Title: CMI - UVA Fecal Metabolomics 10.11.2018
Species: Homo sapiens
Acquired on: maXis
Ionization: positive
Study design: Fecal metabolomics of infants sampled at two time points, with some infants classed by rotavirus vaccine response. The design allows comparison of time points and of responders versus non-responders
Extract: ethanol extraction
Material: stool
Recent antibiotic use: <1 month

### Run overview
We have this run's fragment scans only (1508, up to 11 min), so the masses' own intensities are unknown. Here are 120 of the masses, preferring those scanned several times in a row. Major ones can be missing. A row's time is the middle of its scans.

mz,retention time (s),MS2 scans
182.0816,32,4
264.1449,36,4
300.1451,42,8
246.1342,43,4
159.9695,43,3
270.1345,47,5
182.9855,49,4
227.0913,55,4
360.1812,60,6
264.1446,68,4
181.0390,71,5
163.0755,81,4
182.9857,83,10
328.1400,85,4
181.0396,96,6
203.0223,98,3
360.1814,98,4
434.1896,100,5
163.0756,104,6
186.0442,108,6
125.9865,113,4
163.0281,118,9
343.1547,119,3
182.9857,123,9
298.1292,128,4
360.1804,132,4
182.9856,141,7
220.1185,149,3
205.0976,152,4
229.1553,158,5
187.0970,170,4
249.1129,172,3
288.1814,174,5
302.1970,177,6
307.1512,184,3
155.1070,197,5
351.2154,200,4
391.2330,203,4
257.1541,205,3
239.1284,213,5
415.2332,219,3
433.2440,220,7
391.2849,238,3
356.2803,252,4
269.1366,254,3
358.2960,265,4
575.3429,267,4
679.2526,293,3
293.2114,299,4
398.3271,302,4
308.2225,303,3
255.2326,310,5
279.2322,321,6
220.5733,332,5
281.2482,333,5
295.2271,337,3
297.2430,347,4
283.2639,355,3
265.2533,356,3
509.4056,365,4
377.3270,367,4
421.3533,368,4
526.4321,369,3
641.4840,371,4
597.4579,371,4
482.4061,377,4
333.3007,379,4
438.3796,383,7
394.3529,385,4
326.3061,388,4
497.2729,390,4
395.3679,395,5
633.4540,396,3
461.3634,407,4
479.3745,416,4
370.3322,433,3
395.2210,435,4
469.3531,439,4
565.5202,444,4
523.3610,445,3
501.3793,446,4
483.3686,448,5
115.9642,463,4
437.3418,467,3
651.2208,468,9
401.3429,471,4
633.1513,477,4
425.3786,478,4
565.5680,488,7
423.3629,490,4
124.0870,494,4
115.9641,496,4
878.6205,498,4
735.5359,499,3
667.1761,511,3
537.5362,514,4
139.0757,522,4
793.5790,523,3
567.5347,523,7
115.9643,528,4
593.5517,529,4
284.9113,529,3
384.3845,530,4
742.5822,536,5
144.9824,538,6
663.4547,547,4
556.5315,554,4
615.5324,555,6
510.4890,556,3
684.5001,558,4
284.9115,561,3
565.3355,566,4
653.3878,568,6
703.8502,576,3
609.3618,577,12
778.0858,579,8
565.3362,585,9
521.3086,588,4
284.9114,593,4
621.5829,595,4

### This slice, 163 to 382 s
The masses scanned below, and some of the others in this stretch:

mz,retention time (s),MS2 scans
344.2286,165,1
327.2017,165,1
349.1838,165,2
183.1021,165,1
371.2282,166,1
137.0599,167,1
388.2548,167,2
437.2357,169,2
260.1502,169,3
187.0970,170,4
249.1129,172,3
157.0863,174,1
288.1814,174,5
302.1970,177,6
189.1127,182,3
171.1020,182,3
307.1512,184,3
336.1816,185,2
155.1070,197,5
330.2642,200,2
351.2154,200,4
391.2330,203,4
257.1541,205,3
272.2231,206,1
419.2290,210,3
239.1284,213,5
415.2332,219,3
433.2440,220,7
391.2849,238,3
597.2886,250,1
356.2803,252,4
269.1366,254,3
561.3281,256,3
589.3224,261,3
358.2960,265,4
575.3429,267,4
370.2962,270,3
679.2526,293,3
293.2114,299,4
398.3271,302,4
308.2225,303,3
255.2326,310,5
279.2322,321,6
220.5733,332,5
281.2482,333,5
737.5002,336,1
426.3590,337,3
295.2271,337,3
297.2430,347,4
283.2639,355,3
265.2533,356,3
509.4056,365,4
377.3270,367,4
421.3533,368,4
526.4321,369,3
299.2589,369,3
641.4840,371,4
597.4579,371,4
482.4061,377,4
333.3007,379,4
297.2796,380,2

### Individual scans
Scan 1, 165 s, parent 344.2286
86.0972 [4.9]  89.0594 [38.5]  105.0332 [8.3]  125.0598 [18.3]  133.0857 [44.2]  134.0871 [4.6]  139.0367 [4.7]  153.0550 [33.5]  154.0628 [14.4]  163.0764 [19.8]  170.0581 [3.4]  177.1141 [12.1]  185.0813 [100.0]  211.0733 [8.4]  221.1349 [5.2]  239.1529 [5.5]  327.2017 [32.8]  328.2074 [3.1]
[M+NH4]+ of C14H30O8, probably heptaethylene glycol, OCCOCCOCCOCCOCCOCCOCCO.
Assigned peaks: 327.2017: C14H31O8+; 185.0813: C9H13O4+; 177.1141: C11H15NO+•; 163.0764: C10H11O2+; 154.0628: C8H10O3+•; 153.0550: C8H9O3+; 133.0857: C6H13O3+; 125.0598: C7H9O2+; 105.0332: C7H5O+; 89.0594: C4H9O2+
Chance of each structure for C14H30O8 [M+NH4]+: heptaethylene glycol, OCCOCCOCCOCCOCCOCCOCCO: 86%; something else: 14%

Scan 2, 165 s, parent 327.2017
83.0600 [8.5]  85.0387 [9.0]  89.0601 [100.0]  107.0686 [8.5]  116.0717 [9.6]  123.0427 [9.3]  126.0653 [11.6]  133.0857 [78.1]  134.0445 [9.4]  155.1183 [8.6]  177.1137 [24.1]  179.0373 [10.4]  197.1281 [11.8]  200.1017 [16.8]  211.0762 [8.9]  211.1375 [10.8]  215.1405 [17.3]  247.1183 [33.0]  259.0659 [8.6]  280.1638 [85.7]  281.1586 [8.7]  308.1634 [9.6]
Elutes with scan 1, and together they fit one molecule, C14H30O8, as [M+NH4]+ there and [M+H]+ here. [M+H]+ of C14H30O8; best candidate, uncertain: heptaethylene glycol, OCCOCCOCCOCCOCCOCCOCCO.
Assigned peaks: 281.1586: C12H25O7+; 247.1183: C11H19O6+; 133.0857: C6H13O3+; 89.0601: C4H9O2+
Chance of each structure for C14H30O8 [M+H]+: heptaethylene glycol, OCCOCCOCCOCCOCCOCCOCCO: 56%; something else: 44%

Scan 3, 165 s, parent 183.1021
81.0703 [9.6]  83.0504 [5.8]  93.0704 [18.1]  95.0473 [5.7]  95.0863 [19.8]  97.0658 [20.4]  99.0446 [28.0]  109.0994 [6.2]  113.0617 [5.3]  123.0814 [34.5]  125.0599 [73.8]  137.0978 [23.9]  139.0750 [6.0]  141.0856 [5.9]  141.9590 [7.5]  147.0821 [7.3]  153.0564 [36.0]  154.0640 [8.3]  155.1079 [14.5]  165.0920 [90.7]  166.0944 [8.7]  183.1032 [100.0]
Ion C10H15O3+, likely [M+H]+ of C10H14O3; structure open.
Assigned peaks: 183.1032: C10H15O3+ (precursor); 165.0920: C10H13O2+; 139.0750: C8H11O2+; 125.0599: C7H9O2+; 123.0814: C8H11O+; 99.0446: C5H7O2+; 97.0658: C6H9O+; 95.0863: C7H11+; 93.0704: C7H9+; 81.0703: C6H9+

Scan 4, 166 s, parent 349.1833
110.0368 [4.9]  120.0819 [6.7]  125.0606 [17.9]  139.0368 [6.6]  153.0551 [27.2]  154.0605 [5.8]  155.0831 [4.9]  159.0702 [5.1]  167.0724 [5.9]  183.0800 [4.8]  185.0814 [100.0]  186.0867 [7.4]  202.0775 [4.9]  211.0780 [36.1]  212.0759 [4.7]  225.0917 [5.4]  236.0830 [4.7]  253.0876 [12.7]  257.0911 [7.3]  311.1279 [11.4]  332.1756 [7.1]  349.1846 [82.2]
Appears at about the same time as scan 1, and the two masses fit one molecule, C14H30O8, as [M+NH4]+ there and [M+Na]+ here. [M+Na]+ of C14H30O8; best candidate, uncertain: heptaethylene glycol, OCCOCCOCCOCCOCCOCCOCCO. Another ion of the same compound would help confirm this.
Assigned peaks: 349.1846: C14H30NaO8+ (precursor); 185.0814: C9H13O4+; 153.0551: C8H9O3+; 125.0606: C7H9O2+

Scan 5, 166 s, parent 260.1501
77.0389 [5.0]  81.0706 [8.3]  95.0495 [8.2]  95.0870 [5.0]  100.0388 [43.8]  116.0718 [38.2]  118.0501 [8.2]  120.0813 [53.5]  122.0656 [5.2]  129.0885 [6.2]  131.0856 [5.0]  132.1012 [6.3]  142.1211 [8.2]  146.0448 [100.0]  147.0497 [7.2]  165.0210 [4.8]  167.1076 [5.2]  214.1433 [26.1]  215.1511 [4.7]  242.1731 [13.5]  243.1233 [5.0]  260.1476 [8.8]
Ion C12H22NO5+, likely [M+H]+ of C12H21NO5; structure open. This scan alone may not settle the call.
Assigned peaks: 260.1476: C12H22NO5+ (precursor); 243.1233: C12H19O5+; 214.1433: C11H20NO3+; 167.1076: C10H15O2+; 146.0448: C5H8NO4+; 132.1012: C6H14NO2+; 131.0856: C10H11+; 120.0813: C8H10N+; 118.0501: C4H8NO3+; 100.0388: C4H6NO2+; 95.0495: C6H7O+; 81.0706: C6H9+; 77.0389: C6H5+

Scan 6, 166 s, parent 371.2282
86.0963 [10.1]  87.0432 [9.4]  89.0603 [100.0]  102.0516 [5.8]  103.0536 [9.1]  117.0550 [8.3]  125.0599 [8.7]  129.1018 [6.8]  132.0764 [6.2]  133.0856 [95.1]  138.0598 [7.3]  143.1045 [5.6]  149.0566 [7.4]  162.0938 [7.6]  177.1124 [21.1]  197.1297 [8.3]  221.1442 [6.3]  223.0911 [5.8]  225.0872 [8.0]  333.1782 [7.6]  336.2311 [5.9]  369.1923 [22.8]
By mass alone: 125.0599 C7H9O2+, 117.0550 C5H9O3+, 103.0536 C8H7+, 89.0603 C4H9O2+, 86.0963 C5H12N+. Often a marker: 89.0603 (polyethylene glycol unit); isomers are possible.

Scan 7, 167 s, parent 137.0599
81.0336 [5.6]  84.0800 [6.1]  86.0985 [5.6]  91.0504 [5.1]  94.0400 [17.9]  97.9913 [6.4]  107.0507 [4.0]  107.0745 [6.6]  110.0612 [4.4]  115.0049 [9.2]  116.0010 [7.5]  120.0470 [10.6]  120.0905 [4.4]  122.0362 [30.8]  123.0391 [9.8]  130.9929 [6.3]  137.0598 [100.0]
By mass alone: 94.0400 C4H4N3+, 81.0336 C5H5O+.

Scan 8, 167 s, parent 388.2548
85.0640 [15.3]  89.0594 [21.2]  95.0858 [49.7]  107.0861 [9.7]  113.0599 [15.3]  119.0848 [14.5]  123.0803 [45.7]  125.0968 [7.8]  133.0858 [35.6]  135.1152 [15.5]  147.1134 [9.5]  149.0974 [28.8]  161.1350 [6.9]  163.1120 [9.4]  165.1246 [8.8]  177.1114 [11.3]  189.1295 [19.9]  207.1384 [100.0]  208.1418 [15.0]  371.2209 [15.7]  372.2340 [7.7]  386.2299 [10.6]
[M+NH4]+ of C16H34O9, probably Octaethylene glycol, OCCOCCOCCOCCOCCOCCOCCOCCO.
Assigned peaks: 207.1384: C13H19O2+; 177.1114: C8H17O4+; 163.1120: C11H15O+; 133.0858: C6H13O3+; 125.0968: C8H13O+; 123.0803: C8H11O+; 119.0848: C9H11+; 113.0599: C6H9O2+; 107.0861: C8H11+; 95.0858: C7H11+; 89.0594: C4H9O2+; 85.0640: C5H9O+
Chance of each structure for C16H34O9 [M+NH4]+: Octaethylene glycol, OCCOCCOCCOCCOCCOCCOCCOCCO: 79%; something else: 21%

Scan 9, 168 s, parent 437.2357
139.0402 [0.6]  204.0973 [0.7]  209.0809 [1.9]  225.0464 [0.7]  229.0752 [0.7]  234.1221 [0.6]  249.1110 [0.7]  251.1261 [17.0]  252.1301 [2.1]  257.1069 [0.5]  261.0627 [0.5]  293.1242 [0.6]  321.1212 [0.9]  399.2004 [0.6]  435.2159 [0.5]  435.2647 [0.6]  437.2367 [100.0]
Best ion formula, uncertain: C18H38NaO10+. Another ion of the same compound would help confirm this.

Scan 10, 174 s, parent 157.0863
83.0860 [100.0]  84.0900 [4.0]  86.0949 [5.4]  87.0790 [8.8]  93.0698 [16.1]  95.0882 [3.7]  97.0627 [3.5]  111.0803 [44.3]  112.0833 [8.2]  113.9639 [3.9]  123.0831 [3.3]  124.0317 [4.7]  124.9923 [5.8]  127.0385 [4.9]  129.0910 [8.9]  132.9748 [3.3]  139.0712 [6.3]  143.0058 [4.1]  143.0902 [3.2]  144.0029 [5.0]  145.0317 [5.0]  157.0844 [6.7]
The ion is C8H13O3+. This scan alone may not settle the call.
Assigned peaks: 157.0844: C8H13O3+ (precursor); 129.0910: C7H13O2+; 127.0385: C6H7O3+; 111.0803: C7H11O+; 93.0698: C7H9+; 83.0860: C6H11+

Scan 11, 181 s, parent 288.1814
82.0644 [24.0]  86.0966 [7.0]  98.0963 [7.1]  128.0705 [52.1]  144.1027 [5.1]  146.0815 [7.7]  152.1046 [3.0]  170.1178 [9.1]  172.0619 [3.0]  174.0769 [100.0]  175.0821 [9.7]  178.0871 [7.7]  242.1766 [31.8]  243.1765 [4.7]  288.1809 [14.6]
Ion C14H26NO5+, likely [M+H]+ of C14H25NO5; structure open. Likely class: Carboxylic acids and derivatives.
Assigned peaks: 288.1809: C14H26NO5+ (precursor); 174.0769: C7H12NO4+; 170.1178: C9H16NO2+; 146.0815: C6H12NO3+; 144.1027: C7H14NO2+; 128.0705: C6H10NO2+; 98.0963: C6H12N+; 86.0966: C5H12N+; 82.0644: C5H8N+

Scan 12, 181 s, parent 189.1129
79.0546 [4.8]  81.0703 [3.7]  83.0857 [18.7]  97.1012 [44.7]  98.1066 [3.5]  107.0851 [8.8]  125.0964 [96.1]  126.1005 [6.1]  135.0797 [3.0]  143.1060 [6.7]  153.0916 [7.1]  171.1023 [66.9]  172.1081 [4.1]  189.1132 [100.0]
Level 2: Azelaic acid | C9H16O4 | [M+H]+ | O=C(O)CCCCCCCC(=O)O In shorthand, FA 9:1;O2.
Assigned peaks: 189.1132: C9H17O4+ (precursor); 171.1023: C9H15O3+; 153.0916: C9H13O2+; 143.1060: C8H15O2+; 135.0797: C9H11O+; 125.0964: C8H13O+; 107.0851: C8H11+; 97.1012: C7H13+; 83.0857: C6H11+

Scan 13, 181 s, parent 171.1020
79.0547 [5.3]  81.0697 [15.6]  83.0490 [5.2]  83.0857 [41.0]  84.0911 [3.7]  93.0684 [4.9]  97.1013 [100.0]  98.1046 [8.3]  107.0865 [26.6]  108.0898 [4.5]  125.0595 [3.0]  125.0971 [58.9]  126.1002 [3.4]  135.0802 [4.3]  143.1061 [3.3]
Comes out with scan 12, and the two masses fit one molecule, C9H16O4, as [M+H]+ there and [M+H-H2O]+ here. So this ion is probably C9H15O3+.
Assigned peaks: 135.0802: C9H11O+; 125.0971: C8H13O+; 107.0865: C8H11+; 97.1013: C7H13+; 83.0857: C6H11+; 83.0490: C5H7O+; 81.0697: C6H9+; 79.0547: C6H7+
Chance of each structure for C9H14O3 [M+H]+: 3-butyl-3-methyloxolane-2,5-dione, CCCCC1(C)CC(=O)OC1=O: 6%; 4-butyloxane-2,6-dione, CCCCC1CC(=O)OC(=O)C1: 4%; something else: 90%

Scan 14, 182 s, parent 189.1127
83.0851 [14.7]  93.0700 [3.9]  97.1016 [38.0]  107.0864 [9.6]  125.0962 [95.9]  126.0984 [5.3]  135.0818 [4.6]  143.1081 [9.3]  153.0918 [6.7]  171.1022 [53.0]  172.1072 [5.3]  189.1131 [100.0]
Neutral formula C9H16O4 ([M+H]+); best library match Azelaic acid, SMILES O=C(O)CCCCCCCC(=O)O.
Assigned peaks: 189.1131: C9H17O4+ (precursor); 171.1022: C9H15O3+; 153.0918: C9H13O2+; 125.0962: C8H13O+; 107.0864: C8H11+; 97.1016: C7H13+; 83.0851: C6H11+

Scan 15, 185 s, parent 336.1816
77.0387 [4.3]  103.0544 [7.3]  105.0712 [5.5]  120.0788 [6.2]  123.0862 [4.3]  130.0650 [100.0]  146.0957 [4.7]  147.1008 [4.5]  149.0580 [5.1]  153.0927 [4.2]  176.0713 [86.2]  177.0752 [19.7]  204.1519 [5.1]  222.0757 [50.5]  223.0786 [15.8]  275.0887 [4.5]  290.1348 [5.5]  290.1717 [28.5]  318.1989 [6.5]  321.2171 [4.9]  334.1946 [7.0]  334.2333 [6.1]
Ion C18H26NO5+, likely [M+H]+ of C18H25NO5; structure open.
Assigned peaks: 222.0757: C11H12NO4+; 176.0713: C10H10NO2+; 147.1008: C7H15O3+; 146.0957: C10H12N+; 130.0650: C9H8N+; 103.0544: C8H7+; 77.0387: C6H5+
Chance of each structure for C18H25NO5 [M+H]+: CCCCCC(=O)CC(NC(Cc1ccccc1)C(=O)O)C(=O)O (in silico): 17%; something else: 83%

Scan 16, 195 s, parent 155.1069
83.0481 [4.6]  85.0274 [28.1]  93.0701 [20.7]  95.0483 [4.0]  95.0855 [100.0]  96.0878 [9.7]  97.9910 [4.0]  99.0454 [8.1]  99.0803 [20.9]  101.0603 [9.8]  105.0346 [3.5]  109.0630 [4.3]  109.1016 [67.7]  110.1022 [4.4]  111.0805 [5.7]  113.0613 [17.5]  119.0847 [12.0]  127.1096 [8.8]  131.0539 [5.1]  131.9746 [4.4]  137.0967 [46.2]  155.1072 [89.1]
Ion C9H15O2+, likely [M+H]+ of C9H14O2; structure open.
Assigned peaks: 155.1072: C9H15O2+ (precursor); 137.0967: C9H13O+; 119.0847: C9H11+; 111.0805: C7H11O+; 109.1016: C8H13+; 101.0603: C5H9O2+; 99.0803: C6H11O+; 95.0855: C7H11+; 93.0701: C7H9+
Chance of each structure for C9H14O2 [M+H]+: 5-pent-1-enyloxolan-2-one, CCCC=CC1CCC(=O)O1: 14%; 5-(3-methylbut-1-enyl)oxolan-2-one, CC(C)C=CC1CCC(=O)O1: 4%; something else: 82%

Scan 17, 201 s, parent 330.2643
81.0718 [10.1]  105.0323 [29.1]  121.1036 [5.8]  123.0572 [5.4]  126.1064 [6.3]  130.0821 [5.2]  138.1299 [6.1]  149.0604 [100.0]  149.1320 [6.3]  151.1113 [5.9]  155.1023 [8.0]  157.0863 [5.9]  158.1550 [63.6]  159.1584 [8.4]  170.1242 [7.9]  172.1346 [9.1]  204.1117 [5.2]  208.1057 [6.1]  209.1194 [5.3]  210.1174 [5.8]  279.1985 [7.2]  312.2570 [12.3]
The ion is C18H36NO4+.
Assigned peaks: 158.1550: C9H20NO+; 157.0863: C8H13O3+; 151.1113: C10H15O+; 149.1320: C11H17+; 149.0604: C9H9O2+

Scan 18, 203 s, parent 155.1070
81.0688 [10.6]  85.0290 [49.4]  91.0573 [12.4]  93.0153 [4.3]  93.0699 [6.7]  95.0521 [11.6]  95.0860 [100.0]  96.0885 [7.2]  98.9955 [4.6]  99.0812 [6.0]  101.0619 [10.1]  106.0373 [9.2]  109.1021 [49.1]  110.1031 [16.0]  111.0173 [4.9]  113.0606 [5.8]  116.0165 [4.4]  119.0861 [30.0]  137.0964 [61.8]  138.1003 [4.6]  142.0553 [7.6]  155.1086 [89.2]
Level 3: C9H14O2 | [M+H]+ | Godecke or isomer | O=C1CC2(CCCCC2)CO1.
Assigned peaks: 155.1086: C9H15O2+ (precursor); 137.0964: C9H13O+; 119.0861: C9H11+; 109.1021: C8H13+; 95.0860: C7H11+; 93.0699: C7H9+

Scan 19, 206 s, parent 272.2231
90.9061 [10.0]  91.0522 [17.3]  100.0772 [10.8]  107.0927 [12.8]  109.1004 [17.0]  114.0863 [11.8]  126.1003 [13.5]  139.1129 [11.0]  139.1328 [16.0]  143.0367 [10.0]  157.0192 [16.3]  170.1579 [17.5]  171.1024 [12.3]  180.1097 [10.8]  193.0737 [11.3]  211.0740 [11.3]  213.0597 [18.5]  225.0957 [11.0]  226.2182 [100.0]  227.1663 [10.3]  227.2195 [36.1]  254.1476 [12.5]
Best ion formula, uncertain: C15H30NO3+. Much of the strong signal is not assigned to this ion.

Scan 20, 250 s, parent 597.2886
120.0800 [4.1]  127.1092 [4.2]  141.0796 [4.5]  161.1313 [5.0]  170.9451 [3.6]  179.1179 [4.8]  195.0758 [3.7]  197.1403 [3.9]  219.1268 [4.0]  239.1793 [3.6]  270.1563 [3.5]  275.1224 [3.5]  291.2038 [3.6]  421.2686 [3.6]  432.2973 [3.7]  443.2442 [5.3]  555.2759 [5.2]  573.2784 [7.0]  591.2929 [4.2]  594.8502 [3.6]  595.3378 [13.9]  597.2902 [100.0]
Neutral losses: C2H2O to 555.2759.

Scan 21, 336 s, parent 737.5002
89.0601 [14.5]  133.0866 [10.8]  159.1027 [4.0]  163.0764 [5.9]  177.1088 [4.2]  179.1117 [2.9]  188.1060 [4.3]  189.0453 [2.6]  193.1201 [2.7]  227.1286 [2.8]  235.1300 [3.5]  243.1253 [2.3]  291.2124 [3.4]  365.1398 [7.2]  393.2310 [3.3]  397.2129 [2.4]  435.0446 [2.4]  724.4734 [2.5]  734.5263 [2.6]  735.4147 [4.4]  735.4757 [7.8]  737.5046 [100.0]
By mass alone: 133.0866 C6H13O3+, 89.0601 C4H9O2+. Often a marker: 133.0866 (polyethylene glycol unit), 89.0601 (polyethylene glycol unit); isomers are possible.

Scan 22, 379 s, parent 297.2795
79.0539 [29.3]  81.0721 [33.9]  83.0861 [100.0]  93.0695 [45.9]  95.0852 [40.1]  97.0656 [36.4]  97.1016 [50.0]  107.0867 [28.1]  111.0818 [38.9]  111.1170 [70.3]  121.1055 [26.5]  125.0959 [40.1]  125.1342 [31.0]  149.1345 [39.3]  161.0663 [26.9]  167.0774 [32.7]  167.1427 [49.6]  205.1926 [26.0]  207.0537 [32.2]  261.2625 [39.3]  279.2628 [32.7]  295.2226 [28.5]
The ion is C19H37O2+.

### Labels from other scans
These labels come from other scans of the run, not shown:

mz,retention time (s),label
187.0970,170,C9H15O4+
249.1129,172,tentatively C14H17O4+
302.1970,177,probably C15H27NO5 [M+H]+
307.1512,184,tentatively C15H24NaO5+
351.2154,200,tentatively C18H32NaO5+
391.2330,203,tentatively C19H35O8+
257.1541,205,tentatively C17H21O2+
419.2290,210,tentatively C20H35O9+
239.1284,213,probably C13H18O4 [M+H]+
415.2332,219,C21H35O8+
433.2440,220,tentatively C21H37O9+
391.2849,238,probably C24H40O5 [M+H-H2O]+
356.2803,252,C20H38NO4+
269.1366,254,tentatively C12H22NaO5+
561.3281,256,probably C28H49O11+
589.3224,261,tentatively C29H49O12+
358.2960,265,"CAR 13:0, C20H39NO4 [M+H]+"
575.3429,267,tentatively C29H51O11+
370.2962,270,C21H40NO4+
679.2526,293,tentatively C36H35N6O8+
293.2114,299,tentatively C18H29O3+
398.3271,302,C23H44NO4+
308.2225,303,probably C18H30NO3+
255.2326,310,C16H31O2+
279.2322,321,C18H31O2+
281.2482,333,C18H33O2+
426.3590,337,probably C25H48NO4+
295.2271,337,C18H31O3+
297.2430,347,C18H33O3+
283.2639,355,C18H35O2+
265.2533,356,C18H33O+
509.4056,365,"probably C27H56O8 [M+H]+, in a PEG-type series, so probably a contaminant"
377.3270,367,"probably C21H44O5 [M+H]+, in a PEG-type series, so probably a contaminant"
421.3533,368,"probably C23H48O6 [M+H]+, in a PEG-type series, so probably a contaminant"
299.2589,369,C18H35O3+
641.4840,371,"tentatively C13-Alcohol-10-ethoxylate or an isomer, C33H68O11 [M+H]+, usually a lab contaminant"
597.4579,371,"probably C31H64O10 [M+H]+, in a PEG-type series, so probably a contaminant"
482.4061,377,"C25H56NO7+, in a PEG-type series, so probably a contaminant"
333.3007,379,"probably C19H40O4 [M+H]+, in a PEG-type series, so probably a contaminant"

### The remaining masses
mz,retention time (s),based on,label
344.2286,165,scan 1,"likely heptaethylene glycol, C14H30O8 [M+NH4]+, usually a lab contaminant"
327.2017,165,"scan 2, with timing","probably [M+H]+ of the molecule that gives 344.2286 (likely heptaethylene glycol), usually a lab contaminant"
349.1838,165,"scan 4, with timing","probably [M+Na]+ of the molecule that gives 344.2286 (likely heptaethylene glycol), usually a lab contaminant"
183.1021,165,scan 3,probably C10H14O3 [M+H]+
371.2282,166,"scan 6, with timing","probably [M+H]+ of the molecule that gives 388.2548 (likely Octaethylene glycol), usually a lab contaminant"
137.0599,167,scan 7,unassigned
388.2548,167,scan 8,"likely Octaethylene glycol, C16H34O9 [M+NH4]+, usually a lab contaminant"
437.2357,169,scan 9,tentatively C18H38NaO10+
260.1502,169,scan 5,probably C12H21NO5 [M+H]+
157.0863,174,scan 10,probably C8H13O3+
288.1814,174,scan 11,probably C14H25NO5 [M+H]+
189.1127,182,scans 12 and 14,"putatively Azelaic acid, C9H16O4 [M+H]+"
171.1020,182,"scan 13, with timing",probably [M+H-H2O]+ of the molecule that gives 189.1127 (putatively Azelaic acid)
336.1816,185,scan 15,probably C18H25NO5 [M+H]+
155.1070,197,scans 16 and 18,"tentatively Godecke or an isomer, C9H14O2 [M+H]+"
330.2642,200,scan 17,C18H36NO4+
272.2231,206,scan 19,tentatively C15H30NO3+ (the spectrum may be mixed)
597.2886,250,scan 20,unassigned
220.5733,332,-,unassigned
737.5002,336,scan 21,unassigned
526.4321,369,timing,"probably [M+NH4]+ of the molecule that gives 509.4056 (C27H56O8), in a PEG-type series, so probably a contaminant"
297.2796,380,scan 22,probably C19H37O2+

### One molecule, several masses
- At 165 s, 3 masses probably come from one molecule, likely heptaethylene glycol (C14H30O8), usually a lab contaminant: 344.2286 [M+NH4]+, 327.2017 [M+H]+ and 349.1838 [M+Na]+.
- At 167 s, 2 masses probably come from one molecule, likely Octaethylene glycol (C16H34O9), usually a lab contaminant: 388.2548 [M+NH4]+ and 371.2282 [M+H]+.
- At 182 s, 2 masses probably come from one molecule, putatively Azelaic acid (C9H16O4): 189.1127 [M+H]+ and 171.1020 [M+H-H2O]+.
- At 365 s, 2 masses probably come from one molecule, C27H56O8, in a PEG-type series, so probably a contaminant: 509.4056 [M+H]+ and 526.4321 [M+NH4]+.